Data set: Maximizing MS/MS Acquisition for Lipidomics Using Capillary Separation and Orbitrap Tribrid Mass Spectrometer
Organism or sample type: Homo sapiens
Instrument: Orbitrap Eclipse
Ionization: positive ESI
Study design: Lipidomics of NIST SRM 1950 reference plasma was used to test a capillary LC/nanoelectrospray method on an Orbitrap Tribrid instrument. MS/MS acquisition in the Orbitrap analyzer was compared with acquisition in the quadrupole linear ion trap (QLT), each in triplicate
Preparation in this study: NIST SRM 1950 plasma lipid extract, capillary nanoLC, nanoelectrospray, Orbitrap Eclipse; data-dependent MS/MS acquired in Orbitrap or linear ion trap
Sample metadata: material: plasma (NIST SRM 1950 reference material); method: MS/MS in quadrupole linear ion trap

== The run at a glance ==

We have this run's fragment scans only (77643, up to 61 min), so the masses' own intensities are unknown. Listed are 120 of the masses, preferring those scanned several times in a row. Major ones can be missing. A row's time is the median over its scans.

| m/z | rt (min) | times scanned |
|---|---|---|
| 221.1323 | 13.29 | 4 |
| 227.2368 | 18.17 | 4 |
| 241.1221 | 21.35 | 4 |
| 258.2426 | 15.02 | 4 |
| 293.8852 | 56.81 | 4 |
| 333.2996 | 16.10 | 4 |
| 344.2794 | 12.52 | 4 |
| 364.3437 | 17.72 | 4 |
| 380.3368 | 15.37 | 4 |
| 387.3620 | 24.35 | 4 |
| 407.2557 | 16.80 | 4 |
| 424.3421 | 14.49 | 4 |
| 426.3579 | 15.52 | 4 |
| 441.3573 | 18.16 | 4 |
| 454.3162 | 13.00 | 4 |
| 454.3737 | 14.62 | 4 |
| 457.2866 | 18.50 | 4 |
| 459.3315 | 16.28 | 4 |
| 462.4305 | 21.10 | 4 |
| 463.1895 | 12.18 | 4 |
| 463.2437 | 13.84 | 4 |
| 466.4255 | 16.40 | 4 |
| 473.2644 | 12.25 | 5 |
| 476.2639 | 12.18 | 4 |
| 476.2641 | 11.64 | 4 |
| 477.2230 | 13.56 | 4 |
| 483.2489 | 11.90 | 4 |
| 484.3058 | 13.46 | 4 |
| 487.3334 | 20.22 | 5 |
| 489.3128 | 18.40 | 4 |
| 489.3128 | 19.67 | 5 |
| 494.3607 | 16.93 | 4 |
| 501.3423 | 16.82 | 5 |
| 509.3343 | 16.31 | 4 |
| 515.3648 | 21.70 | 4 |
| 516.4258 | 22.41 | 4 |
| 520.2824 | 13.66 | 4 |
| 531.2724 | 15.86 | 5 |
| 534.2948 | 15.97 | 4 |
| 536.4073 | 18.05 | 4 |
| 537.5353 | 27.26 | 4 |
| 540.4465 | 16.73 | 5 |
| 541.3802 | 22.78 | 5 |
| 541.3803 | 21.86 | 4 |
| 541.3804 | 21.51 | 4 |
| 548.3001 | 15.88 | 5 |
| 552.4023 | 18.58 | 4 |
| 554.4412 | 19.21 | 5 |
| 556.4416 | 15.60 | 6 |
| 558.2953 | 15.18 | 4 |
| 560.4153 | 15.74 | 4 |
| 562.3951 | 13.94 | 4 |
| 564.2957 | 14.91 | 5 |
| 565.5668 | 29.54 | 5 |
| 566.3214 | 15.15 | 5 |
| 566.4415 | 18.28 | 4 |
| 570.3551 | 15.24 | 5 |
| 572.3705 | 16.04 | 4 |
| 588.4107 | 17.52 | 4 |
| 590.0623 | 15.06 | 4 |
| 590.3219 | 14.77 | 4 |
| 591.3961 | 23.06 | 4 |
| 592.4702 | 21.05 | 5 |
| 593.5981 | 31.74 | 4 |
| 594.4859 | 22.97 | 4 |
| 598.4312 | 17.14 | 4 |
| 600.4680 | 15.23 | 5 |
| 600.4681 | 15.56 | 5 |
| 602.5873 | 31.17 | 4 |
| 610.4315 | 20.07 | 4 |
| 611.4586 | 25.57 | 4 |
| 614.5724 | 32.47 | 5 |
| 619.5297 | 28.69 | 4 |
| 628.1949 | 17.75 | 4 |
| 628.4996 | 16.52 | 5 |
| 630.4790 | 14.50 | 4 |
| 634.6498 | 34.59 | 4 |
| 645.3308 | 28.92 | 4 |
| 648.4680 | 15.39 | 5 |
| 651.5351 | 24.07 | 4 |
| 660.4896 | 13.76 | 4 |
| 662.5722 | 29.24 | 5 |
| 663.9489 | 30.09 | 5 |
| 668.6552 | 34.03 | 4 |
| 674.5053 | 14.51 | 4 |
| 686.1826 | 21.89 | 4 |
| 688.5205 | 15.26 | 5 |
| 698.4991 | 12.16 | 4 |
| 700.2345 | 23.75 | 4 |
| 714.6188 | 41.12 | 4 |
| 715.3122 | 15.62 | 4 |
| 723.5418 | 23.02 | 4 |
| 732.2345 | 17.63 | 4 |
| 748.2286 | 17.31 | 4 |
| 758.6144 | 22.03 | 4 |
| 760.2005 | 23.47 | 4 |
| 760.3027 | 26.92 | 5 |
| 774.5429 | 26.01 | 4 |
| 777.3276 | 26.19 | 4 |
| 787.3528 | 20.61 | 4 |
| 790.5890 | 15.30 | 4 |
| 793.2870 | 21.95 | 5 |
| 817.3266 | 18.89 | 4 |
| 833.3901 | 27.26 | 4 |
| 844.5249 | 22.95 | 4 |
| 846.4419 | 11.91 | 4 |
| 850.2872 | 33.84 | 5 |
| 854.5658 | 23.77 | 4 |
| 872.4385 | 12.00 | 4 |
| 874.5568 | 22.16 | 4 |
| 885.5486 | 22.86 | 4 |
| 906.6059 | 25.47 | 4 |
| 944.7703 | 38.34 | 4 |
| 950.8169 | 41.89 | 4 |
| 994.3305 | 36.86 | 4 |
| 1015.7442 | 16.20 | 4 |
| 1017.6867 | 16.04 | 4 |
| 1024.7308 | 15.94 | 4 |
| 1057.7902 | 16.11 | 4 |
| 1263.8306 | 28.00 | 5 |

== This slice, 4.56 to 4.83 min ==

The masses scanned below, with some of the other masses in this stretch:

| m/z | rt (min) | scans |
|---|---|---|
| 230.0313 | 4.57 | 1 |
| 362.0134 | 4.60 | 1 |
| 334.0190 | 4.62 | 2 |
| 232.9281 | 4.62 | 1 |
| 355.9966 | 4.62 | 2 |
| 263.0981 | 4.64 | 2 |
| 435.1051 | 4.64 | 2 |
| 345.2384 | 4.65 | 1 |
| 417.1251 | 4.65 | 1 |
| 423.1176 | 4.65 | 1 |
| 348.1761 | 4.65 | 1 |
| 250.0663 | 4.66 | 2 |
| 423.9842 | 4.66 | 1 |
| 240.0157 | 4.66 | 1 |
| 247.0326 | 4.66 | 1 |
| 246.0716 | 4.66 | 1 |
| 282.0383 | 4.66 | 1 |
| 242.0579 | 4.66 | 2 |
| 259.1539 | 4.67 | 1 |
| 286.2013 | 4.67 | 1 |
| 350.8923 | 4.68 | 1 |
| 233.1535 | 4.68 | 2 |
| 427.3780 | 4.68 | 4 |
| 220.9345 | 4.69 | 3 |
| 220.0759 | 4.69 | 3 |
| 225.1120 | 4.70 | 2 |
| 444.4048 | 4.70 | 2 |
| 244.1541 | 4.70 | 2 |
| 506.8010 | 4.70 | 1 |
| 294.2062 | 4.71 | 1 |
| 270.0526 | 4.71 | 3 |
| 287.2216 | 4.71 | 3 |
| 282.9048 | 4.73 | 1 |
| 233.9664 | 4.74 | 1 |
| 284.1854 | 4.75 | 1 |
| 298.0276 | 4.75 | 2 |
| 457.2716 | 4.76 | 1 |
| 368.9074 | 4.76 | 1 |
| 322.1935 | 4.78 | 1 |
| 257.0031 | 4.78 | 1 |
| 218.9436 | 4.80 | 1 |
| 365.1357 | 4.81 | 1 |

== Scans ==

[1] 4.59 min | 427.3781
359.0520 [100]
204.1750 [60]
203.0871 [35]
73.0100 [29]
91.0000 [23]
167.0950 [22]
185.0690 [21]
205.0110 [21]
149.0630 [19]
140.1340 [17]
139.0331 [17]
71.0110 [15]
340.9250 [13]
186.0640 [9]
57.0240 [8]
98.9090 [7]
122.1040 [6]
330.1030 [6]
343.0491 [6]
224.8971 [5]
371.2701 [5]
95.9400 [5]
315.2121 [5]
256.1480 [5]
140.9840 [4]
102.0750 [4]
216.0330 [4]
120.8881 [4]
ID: The ion is C26H51O4+. This scan alone may not settle the call. Much of the strong signal is not assigned to this ion.

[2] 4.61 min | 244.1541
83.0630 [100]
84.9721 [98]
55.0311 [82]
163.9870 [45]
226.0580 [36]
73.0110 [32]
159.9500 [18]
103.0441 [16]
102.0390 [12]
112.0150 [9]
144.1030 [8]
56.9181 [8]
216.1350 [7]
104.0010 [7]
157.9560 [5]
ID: The ion is C12H22NO4+. This scan alone may not settle the call. Much of the strong signal is not assigned to this ion.

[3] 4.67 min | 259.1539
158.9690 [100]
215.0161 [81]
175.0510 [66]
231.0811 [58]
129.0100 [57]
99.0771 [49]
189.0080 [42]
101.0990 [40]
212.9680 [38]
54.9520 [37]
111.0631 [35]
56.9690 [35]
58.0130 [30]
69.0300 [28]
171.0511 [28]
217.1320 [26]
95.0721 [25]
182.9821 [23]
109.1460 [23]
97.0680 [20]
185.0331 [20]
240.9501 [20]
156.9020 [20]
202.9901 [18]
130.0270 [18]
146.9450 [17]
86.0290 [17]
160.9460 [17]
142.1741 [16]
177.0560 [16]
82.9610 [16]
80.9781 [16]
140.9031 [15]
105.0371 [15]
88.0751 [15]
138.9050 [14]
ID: No formula scored well. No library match.

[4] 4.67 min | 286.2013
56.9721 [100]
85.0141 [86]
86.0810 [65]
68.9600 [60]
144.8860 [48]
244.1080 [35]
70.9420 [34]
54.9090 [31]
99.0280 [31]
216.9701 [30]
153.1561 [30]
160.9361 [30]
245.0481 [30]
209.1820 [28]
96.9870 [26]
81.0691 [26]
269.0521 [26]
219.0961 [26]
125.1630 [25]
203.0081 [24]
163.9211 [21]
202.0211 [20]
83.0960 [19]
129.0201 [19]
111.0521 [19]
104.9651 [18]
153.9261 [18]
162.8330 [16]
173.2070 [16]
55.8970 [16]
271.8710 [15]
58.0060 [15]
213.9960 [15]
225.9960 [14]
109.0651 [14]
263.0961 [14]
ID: Ion formula probably C15H28NO4+. Much of the strong signal is not assigned to this ion.

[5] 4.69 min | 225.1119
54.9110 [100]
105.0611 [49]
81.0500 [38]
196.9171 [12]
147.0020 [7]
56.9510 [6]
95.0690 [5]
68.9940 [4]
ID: The ion is C12H17O4+. This scan alone may not settle the call. Much of the strong signal is not assigned to this ion.

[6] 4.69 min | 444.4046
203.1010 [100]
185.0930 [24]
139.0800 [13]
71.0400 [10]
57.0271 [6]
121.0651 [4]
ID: The ion is C26H54NO4+. This scan alone may not settle the call. Much of the strong signal is not assigned to this ion.

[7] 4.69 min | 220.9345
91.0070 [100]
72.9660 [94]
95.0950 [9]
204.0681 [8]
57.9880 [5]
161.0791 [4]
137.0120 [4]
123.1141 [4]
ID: Likely siloxane background ion. This scan alone may not settle the call. (p = 0.93)

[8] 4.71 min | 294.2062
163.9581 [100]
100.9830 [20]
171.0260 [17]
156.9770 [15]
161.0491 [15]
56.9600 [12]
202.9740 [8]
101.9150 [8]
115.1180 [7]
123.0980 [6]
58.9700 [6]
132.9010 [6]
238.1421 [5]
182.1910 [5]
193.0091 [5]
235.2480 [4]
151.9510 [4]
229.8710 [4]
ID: Ion formula probably C17H28NO3+. Much of the strong signal is not assigned to this ion.

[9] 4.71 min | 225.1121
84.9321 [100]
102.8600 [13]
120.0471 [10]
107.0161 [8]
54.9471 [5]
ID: The ion is C12H17O4+. This scan alone may not settle the call. Much of the strong signal is not assigned to this ion.

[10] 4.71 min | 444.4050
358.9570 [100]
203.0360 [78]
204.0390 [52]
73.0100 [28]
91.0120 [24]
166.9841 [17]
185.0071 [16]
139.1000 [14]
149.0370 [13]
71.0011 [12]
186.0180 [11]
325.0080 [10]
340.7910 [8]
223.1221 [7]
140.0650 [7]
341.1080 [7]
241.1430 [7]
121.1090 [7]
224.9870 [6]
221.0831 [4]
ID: Ion formula probably C26H54NO4+. Much of the strong signal is not assigned to this ion.

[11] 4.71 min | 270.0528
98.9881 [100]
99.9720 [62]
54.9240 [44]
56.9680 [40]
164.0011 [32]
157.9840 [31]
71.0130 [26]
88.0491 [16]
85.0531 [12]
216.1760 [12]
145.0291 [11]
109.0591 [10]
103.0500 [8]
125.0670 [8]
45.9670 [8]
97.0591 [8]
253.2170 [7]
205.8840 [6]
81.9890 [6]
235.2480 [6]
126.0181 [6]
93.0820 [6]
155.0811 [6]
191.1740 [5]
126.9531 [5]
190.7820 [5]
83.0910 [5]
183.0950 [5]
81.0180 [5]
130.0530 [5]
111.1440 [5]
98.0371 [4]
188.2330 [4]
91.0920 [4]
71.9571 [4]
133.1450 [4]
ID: No formula scored well. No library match.

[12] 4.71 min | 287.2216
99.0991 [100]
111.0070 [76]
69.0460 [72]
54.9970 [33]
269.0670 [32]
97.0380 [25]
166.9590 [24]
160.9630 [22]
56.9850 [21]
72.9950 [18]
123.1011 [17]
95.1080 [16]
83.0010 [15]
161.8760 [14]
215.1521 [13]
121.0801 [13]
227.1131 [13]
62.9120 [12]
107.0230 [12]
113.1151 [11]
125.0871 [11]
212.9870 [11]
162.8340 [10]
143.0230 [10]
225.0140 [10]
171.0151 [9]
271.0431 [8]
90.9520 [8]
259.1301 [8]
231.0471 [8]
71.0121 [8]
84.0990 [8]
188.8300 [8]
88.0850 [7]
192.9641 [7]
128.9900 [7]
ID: No formula scored well. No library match.

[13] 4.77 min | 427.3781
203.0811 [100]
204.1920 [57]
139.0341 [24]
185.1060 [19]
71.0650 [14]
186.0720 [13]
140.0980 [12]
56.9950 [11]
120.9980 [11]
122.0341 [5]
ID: The ion is C26H51O4+. This scan alone may not settle the call. Much of the strong signal is not assigned to this ion.

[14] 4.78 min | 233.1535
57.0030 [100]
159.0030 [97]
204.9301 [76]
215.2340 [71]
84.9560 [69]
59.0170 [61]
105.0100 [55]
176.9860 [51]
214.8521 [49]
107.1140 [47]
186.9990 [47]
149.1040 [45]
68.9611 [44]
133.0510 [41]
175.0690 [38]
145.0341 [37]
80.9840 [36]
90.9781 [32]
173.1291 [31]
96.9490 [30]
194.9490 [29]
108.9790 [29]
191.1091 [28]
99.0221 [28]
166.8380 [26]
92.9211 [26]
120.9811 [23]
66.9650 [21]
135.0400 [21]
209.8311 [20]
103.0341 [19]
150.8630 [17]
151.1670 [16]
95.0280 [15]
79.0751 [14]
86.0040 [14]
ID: Ion formula probably C15H21O2+. Much of the strong signal is not assigned to this ion.

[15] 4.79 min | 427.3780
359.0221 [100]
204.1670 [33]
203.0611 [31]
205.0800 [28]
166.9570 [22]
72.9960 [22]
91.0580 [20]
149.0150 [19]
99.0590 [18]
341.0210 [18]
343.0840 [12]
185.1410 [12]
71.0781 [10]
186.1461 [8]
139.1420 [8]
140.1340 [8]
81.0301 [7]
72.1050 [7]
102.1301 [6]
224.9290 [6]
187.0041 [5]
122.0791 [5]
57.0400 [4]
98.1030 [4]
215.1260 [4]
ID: The ion is C26H51O4+. This scan alone may not settle the call. Much of the strong signal is not assigned to this ion.

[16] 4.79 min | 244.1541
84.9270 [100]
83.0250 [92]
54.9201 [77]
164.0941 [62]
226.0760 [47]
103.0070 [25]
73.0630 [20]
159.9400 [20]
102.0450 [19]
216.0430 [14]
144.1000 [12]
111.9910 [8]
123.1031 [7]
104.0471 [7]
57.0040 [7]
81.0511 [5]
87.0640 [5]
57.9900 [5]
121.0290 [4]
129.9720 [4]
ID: The ion is C12H22NO4+. This scan alone may not settle the call. Much of the strong signal is not assigned to this ion.

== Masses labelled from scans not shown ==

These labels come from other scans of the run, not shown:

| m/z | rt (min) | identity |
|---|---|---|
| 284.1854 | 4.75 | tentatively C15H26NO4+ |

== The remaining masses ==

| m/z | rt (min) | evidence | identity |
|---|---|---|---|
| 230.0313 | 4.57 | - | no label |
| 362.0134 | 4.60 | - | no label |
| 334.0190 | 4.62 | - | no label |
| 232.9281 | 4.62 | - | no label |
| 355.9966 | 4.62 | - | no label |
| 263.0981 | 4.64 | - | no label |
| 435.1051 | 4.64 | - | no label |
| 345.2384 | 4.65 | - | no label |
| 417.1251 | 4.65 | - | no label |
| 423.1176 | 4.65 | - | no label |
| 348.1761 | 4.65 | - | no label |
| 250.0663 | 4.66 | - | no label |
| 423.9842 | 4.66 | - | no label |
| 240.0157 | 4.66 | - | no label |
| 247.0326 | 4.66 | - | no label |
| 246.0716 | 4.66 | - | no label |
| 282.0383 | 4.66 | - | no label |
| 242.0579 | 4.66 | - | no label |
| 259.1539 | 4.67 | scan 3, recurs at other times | no label (perhaps background, or a peak's tail) |
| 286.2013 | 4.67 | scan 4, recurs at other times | tentatively C15H28NO4+ (the spectrum may be mixed) (perhaps background, or a peak's tail) |
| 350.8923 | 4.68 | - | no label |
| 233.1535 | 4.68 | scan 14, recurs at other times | tentatively C15H21O2+ (the spectrum may be mixed) (perhaps background, or a peak's tail) |
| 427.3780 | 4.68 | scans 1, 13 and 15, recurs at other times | probably C26H51O4+ (the spectrum may be mixed) (perhaps background, or a peak's tail) |
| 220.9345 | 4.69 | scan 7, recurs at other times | probably a siloxane background ion (perhaps background, or a peak's tail) |
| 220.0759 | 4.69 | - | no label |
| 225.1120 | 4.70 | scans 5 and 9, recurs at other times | probably C12H17O4+ (the spectrum may be mixed) (perhaps background, or a peak's tail) |
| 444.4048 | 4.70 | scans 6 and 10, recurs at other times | probably C26H54NO4+ (the spectrum may be mixed) (perhaps background, or a peak's tail) |
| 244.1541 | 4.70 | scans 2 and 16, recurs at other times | probably C12H22NO4+ (the spectrum may be mixed) (perhaps background, or a peak's tail) |
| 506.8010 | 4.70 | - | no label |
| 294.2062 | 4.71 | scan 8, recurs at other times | tentatively C17H28NO3+ (the spectrum may be mixed) (perhaps background, or a peak's tail) |
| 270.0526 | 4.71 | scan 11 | no label |
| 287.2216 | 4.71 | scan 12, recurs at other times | no label (perhaps background, or a peak's tail) |
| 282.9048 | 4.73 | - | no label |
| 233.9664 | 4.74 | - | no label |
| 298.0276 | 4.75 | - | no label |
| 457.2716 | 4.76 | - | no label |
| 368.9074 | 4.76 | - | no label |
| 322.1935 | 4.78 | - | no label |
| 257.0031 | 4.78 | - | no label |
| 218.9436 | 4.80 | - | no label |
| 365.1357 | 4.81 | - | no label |